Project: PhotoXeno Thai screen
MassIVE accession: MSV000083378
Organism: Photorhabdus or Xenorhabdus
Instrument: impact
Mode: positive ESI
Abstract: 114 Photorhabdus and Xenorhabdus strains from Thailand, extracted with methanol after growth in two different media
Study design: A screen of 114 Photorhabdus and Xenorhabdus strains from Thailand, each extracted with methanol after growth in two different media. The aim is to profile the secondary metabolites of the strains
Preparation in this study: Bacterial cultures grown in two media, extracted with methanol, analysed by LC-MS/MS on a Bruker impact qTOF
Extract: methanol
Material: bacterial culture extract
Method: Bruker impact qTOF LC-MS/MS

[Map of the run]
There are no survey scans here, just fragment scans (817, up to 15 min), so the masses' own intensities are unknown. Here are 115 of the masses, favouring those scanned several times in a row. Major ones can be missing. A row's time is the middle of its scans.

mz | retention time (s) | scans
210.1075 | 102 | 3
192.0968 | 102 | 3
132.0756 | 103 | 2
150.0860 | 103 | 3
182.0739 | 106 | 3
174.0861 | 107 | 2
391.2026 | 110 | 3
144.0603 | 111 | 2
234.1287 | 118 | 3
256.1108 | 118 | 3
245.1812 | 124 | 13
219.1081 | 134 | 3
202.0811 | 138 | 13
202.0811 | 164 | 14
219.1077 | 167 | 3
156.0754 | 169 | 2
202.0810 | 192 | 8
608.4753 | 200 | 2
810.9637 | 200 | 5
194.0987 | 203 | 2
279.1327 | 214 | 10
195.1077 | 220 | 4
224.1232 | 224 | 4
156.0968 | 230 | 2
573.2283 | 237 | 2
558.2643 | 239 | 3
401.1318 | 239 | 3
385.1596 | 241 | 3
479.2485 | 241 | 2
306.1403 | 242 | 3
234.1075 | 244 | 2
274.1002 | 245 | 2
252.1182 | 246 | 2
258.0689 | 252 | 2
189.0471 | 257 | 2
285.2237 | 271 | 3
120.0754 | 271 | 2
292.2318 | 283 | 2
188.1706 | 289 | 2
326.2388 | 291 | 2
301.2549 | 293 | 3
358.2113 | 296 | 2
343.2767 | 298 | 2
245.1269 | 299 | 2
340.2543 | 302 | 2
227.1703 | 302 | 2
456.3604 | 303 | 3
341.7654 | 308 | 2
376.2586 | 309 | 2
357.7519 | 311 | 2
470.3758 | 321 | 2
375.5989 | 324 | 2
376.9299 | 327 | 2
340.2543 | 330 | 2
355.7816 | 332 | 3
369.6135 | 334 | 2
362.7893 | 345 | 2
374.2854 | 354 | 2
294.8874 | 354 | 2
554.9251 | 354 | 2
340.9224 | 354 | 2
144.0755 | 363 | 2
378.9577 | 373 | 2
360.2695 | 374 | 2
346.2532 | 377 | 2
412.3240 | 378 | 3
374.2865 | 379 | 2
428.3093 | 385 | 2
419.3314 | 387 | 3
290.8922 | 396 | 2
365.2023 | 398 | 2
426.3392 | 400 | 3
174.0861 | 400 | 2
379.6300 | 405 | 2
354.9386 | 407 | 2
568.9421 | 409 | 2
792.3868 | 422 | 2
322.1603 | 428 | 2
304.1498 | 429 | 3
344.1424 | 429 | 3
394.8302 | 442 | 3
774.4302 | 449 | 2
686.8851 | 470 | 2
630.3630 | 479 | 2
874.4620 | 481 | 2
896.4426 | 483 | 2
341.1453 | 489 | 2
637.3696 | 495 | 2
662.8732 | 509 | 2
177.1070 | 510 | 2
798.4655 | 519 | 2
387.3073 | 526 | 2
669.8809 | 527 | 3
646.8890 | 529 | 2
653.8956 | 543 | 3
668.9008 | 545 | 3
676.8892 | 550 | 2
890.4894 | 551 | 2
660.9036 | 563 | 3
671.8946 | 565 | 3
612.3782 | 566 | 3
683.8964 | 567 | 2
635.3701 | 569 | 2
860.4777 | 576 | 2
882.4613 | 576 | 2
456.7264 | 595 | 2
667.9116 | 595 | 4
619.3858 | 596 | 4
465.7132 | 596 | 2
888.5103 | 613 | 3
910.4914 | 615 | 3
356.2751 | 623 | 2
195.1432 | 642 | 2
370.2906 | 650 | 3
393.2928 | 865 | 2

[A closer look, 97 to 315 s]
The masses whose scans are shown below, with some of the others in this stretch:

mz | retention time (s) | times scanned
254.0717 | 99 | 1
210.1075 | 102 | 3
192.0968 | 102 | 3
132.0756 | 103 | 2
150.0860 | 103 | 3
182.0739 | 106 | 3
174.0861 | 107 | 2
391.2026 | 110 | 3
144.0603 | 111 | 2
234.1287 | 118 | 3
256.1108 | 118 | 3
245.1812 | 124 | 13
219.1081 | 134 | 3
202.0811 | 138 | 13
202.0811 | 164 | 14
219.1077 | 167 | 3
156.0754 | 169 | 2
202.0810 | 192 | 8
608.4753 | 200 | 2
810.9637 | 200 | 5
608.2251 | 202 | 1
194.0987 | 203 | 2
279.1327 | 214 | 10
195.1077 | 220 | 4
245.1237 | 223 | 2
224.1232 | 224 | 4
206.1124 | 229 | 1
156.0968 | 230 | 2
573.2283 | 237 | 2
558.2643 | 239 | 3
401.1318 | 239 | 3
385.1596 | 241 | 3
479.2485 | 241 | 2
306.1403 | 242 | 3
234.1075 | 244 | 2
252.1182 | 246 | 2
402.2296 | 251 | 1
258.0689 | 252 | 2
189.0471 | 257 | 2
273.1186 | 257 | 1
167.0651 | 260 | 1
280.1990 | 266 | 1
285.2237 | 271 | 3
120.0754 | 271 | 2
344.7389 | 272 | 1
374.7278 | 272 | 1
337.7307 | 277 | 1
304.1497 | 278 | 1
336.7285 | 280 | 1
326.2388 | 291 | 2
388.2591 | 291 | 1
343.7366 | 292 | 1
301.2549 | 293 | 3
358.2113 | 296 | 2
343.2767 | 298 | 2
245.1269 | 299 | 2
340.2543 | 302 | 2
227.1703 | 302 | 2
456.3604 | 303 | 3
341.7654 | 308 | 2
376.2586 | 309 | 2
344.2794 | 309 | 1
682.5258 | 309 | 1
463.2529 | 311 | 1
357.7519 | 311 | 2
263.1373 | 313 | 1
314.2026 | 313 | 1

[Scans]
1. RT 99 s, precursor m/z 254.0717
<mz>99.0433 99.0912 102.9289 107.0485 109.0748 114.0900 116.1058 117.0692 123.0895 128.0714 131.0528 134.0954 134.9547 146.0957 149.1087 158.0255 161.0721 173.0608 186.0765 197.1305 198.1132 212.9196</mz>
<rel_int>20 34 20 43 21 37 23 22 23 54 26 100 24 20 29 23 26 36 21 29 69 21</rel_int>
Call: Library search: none. No formula scored well. Low-mass fragments fit 128.0714 C6H10NO2+, 99.0912 C5H11N2+.

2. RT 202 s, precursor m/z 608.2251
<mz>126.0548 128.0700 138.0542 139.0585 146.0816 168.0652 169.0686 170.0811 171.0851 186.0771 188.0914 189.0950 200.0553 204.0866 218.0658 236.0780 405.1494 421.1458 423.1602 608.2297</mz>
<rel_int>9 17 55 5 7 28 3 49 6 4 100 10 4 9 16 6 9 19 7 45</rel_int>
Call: Composition C24H38N3O15+; not identified further. Estimated probability 0.95.
Assigned peaks:
  608.2297 C24H38N3O15+ (precursor)
  405.1494 C16H25N2O10+
  218.0658 C8H12NO6+
  204.0866 C8H14NO5+
  188.0914 C8H14NO4+
  170.0811 C8H12NO3+
  168.0652 C8H10NO3+
  146.0816 C6H12NO3+
  138.0542 C7H8NO2+
  128.0700 C6H10NO2+
  126.0548 C6H8NO2+

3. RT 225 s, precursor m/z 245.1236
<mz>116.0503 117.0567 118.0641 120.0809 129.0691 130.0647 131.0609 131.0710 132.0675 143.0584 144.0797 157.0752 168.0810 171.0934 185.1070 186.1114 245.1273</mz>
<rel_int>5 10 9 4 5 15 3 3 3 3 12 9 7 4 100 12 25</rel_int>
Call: Ion C14H17N2O2+, likely [M+H]+ of C14H16N2O2; structure open. Estimated probability 0.78.
Assigned peaks:
  245.1273 C14H17N2O2+ (precursor)
  185.1070 C12H13N2+ (loss of C2H4O2)
  168.0810 C12H10N+ (loss of C2H7NO2)
  157.0752 C10H9N2+ (loss of C4H8O2)
  144.0797 C10H10N+
  130.0647 C9H8N+
  129.0691 C10H9+
  120.0809 C8H10N+
  118.0641 C8H8N+
  116.0503 C8H6N+
Candidates for C14H16N2O2 [M+H]+, with the chance of each:
  3-(3,5-dimethyl-1-phenylpyrazol-4-yl)propanoic acid, Cc1nn(-c2ccccc2)c(C)c1CCC(=O)O, p=15%
  other, p=85%

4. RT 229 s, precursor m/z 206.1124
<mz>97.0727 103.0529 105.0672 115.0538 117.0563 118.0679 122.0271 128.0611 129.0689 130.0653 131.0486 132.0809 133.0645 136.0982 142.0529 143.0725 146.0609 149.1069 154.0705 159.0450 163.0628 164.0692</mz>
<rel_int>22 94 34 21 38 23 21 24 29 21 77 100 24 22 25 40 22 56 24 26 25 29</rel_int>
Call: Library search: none. No formula scored well.

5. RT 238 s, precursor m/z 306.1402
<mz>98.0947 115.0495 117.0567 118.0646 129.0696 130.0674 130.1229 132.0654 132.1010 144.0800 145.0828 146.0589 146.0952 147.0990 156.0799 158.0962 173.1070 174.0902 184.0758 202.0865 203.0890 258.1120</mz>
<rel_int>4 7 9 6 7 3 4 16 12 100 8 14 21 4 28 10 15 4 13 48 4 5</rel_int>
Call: Best ion formula, uncertain: C15H20N3O4+. Estimated probability 0.56.
Assigned peaks:
  202.0865 C12H12NO2+
  184.0758 C12H10NO+
  173.1070 C11H13N2+
  158.0962 C11H12N+
  156.0799 C11H10N+
  146.0952 C10H12N+
  146.0589 C9H8NO+
  144.0800 C10H10N+
  132.1010 C6H14NO2+
  132.0654 C5H10NO3+
  129.0696 C10H9+
  118.0646 C8H8N+
  115.0495 C4H7N2O2+
Candidates for C15H19N3O4 [M+H]+, with the chance of each:
  CC(c1c[nH]c2ccccc12)C(NC(=O)C(N)CO)C(=O)O (in silico), p=12%
  other, p=88%

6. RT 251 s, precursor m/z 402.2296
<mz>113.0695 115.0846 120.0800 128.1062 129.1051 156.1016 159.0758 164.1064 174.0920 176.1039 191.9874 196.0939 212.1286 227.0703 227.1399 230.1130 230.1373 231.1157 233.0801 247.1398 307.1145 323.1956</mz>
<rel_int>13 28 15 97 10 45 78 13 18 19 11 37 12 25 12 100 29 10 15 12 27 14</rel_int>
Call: Ion C17H32N5O6+, likely [M+H]+ of C17H31N5O6; structure open. Estimated probability 0.91.
Assigned peaks:
  230.1373 C11H20NO4+
  230.1130 C9H16N3O4+
  212.1286 C11H18NO3+
  174.0920 C11H12NO+
  164.1064 C10H14NO+
  159.0758 C6H11N2O3+
  156.1016 C8H14NO2+
  128.1062 C7H14NO+
  120.0800 C8H10N+
  113.0695 C5H9N2O+
Candidates for C17H31N5O6 [M+H]+, with the chance of each:
  Lipocitide 401.2, CC(=O)NC(CC(C)C)C(=O)NC(C)C(=O)NC(CCCNC(N)=O)C(=O)O, p=10%
  other, p=90%

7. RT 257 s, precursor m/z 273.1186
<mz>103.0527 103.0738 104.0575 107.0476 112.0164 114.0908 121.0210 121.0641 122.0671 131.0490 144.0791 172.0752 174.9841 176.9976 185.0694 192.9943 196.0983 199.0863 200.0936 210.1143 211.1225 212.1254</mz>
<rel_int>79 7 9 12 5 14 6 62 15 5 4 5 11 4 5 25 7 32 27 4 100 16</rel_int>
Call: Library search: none. Ranked ion formulas (unconfirmed): C15H17N2O3+, score 0.11.

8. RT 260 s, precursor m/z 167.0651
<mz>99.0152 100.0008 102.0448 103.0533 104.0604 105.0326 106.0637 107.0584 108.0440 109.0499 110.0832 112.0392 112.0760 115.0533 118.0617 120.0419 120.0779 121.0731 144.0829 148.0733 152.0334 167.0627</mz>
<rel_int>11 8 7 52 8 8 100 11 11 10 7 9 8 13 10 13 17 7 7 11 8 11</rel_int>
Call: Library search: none. No formula scored well.

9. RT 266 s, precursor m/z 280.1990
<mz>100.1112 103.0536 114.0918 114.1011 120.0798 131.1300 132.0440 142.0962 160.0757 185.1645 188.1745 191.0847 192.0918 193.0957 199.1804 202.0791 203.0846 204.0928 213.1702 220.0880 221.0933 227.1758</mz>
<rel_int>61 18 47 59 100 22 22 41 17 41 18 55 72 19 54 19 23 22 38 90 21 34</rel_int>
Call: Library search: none. No formula scored well. Low-mass fragments fit 131.1300 C5H15N4+, 100.1112 C6H14N+.

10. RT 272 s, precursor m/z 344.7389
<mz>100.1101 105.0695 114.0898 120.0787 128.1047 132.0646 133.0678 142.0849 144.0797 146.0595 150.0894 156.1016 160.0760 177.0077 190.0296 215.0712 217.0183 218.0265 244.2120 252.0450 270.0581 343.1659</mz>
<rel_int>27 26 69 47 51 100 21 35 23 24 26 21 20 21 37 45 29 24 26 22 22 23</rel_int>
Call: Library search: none. No formula scored well. Low-mass fragments fit 100.1101 C6H14N+.

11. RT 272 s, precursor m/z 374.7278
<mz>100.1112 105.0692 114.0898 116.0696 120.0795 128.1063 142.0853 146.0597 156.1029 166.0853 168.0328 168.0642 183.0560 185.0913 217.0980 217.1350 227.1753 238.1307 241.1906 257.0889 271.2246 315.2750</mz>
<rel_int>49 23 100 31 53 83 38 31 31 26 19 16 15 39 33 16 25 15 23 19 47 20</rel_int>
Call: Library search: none. No formula scored well. Low-mass fragments fit 116.0696 C5H10NO2+, 100.1112 C6H14N+.

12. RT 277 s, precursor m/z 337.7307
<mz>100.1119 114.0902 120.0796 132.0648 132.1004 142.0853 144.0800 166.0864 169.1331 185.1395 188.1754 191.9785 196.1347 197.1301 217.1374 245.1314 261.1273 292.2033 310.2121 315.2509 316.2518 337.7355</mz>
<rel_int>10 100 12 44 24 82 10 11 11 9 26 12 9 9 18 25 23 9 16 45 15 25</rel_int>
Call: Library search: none. No formula scored well. Low-mass fragments fit 100.1119 C6H14N+.

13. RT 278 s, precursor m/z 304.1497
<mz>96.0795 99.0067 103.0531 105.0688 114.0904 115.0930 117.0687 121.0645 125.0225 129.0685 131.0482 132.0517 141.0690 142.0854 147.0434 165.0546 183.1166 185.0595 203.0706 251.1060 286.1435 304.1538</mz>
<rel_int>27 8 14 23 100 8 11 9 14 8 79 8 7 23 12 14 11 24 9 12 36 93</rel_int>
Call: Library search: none. Ranked ion formulas (unconfirmed): C17H22NO4+, score 0.30.

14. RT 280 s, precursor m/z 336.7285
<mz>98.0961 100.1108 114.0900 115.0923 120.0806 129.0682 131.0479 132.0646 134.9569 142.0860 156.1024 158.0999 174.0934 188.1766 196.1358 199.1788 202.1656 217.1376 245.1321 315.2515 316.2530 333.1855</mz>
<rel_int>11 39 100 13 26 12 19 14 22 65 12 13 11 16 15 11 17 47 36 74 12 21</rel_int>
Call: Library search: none. No formula scored well. Low-mass fragments fit 120.0806 C8H10N+, 100.1108 C6H14N+, 98.0961 C6H12N+.

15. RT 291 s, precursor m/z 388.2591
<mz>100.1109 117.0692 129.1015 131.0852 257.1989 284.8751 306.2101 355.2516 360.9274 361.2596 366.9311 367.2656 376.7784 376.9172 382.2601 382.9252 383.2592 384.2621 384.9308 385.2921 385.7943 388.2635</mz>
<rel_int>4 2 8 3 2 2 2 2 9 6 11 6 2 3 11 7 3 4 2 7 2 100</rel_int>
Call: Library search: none. No formula scored well. Low-mass fragments fit 100.1109 C6H14N+.

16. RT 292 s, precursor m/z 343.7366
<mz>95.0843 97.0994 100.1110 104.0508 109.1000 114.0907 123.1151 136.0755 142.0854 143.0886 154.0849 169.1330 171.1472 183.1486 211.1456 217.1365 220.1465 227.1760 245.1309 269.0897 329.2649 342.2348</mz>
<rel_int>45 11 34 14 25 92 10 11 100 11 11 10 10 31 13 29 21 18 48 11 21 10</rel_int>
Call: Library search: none. No formula scored well. Low-mass fragments fit 100.1110 C6H14N+, 97.0994 C7H13+.

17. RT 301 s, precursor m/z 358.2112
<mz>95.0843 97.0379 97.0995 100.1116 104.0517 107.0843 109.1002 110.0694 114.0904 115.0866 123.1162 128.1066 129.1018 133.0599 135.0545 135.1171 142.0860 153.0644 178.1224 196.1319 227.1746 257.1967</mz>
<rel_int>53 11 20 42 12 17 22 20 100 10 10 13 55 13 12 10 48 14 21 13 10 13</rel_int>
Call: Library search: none. Ranked ion formulas (unconfirmed): C20H28N3O3+, score 0.27. Low-mass fragments fit 135.1171 C10H15+, 115.0866 C5H11N2O+, 100.1116 C6H14N+, 97.0995 C7H13+.

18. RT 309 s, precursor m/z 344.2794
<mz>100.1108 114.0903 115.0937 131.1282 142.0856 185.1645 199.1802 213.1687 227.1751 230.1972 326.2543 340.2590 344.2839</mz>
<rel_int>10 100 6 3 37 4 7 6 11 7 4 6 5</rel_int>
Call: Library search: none. Ranked ion formulas (unconfirmed): C19H38NO4+, score 0.43. Low-mass fragments fit 100.1108 C6H14N+.

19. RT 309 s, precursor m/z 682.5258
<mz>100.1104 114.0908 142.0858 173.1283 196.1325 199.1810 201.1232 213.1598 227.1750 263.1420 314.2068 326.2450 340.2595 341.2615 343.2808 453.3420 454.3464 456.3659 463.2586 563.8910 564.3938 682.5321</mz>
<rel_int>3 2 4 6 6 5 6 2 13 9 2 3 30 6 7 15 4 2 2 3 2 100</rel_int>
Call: Ion C34H68N9O5+, likely [M+H]+ of C34H67N9O5; structure open. Estimated probability 0.93.
Assigned peaks:
  682.5321 C34H68N9O5+ (precursor)
  453.3420 C24H45N4O4+
  227.1750 C12H23N2O2+
  213.1598 C11H21N2O2+
  201.1232 C9H17N2O3+
  199.1810 C11H23N2O+
  196.1325 C11H18NO2+
  173.1283 C8H17N2O2+
  142.0858 C7H12NO2+
  114.0908 C6H12NO+
  100.1104 C6H14N+

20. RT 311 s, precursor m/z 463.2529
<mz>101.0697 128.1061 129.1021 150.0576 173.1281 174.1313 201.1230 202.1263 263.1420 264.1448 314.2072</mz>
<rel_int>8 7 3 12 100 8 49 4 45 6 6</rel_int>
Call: Ion C20H39N4O6S+, likely [M+H]+ of C20H38N4O6S; structure open. Estimated probability 0.99.
Assigned peaks:
  314.2072 C15H28N3O4+
  263.1420 C11H23N2O3S+
  201.1230 C9H17N2O3+
  173.1281 C8H17N2O2+
  150.0576 C5H12NO2S+
  128.1061 C7H14NO+
  101.0697 C4H9N2O+
Candidates for C20H38N4O6S [M+H]+, with the chance of each:
  CSCCC(NC(=O)C(CC(C)C)NC(=O)C(NC(=O)C(N)C(C)O)C(C)C)C(=O)O (in silico), p=15%
  CCC(C)C(NC(=O)C(NC(=O)C(N)C(C)O)C(C)C)C(=O)NC(CCSC)C(=O)O (in silico), p=5%
  other, p=80%

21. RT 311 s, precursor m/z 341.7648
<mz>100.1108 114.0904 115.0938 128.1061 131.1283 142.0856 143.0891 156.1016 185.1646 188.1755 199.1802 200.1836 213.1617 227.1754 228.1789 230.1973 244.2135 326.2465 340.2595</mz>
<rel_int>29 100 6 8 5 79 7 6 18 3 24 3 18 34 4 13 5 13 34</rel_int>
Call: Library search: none. No formula scored well. Low-mass fragments fit 131.1283 C5H15N4+, 100.1108 C6H14N+.

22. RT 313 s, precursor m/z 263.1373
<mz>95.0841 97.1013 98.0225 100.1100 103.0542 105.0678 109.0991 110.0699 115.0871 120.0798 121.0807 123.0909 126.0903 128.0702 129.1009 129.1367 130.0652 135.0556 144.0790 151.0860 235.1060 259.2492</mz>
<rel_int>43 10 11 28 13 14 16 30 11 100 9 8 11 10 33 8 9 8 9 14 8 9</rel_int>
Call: Best ion formula, uncertain: C14H19N2O3+. Another ion of the same compound would help confirm this. Estimated probability 0.60.
Assigned peaks:
  235.1060 C12H15N2O3+ (loss of C2H4)
  151.0860 C8H11N2O+
  144.0790 C10H10N+
  135.0556 C7H7N2O+
  130.0652 C9H8N+
  128.0702 C6H10NO2+
  126.0903 C7H12NO+
  123.0909 C7H11N2+
  120.0798 C8H10N+
  115.0871 C5H11N2O+
  109.0991 C8H13+
  105.0678 C8H9+
  103.0542 C8H7+
  100.1100 C6H14N+
  98.0225 C4H4NO2+
  97.1013 C7H13+
  95.0841 C7H11+

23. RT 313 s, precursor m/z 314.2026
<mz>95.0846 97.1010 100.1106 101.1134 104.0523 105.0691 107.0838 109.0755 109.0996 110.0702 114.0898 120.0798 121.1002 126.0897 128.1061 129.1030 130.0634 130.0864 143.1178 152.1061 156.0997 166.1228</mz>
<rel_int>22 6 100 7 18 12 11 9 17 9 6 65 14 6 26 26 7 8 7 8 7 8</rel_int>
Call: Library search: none. No formula scored well. Low-mass fragments fit 100.1106 C6H14N+, 97.1010 C7H13+.

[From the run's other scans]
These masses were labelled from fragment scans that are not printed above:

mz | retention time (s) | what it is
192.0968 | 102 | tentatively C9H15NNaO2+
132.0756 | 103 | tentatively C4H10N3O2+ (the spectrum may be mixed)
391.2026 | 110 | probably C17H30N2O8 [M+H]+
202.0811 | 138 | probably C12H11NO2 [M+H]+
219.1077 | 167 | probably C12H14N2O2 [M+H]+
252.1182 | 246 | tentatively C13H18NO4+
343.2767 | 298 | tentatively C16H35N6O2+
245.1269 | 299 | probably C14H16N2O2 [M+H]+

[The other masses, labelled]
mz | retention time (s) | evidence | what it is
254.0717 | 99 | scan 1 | unknown
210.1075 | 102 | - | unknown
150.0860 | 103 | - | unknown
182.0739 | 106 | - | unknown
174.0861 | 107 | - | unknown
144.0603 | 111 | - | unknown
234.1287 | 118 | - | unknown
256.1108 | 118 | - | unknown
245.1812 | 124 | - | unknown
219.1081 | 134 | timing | probably [M+NH4]+ of the molecule that gives 202.0811 (C12H11NO2)
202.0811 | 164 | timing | probably [M+H-NH3]+ of the molecule that gives 219.1077 (C12H14N2O2)
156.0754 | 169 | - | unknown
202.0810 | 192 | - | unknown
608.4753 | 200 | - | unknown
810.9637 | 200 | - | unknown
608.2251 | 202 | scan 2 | C24H38N3O15+
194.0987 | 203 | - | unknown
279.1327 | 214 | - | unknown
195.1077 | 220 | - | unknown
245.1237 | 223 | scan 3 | probably C14H16N2O2 [M+H]+
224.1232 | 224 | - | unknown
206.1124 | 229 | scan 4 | unknown
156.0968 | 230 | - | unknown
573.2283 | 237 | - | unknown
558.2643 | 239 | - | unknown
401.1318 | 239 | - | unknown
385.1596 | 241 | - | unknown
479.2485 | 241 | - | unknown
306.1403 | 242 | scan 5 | tentatively C15H20N3O4+
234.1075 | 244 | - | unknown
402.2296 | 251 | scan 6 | probably C17H31N5O6 [M+H]+
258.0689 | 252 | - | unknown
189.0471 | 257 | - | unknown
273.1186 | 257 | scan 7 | unknown
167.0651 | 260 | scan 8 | unknown
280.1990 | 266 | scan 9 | unknown
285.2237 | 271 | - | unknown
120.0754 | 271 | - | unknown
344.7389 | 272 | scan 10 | unknown
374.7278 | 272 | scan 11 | unknown
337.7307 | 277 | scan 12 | unknown
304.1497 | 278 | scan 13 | unknown
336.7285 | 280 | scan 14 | unknown
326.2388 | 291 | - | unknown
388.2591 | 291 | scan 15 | unknown
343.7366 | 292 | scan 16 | unknown
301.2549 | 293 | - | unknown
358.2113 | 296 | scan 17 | unknown
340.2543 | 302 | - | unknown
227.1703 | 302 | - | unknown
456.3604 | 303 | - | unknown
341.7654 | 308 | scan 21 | unknown
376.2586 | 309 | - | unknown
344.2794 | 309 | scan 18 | unknown
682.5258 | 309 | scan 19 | probably C34H67N9O5 [M+H]+
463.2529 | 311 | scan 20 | probably C20H38N4O6S [M+H]+
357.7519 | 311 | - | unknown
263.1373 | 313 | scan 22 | tentatively C14H19N2O3+
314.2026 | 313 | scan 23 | unknown

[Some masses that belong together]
- At 138 s, 2 masses probably come from one molecule, C12H11NO2: 202.0811 [M+H]+ and 219.1081 [M+NH4]+.
- At 167 s, 2 masses probably come from one molecule, C12H14N2O2: 219.1077 [M+H]+ and 202.0811 [M+H-NH3]+.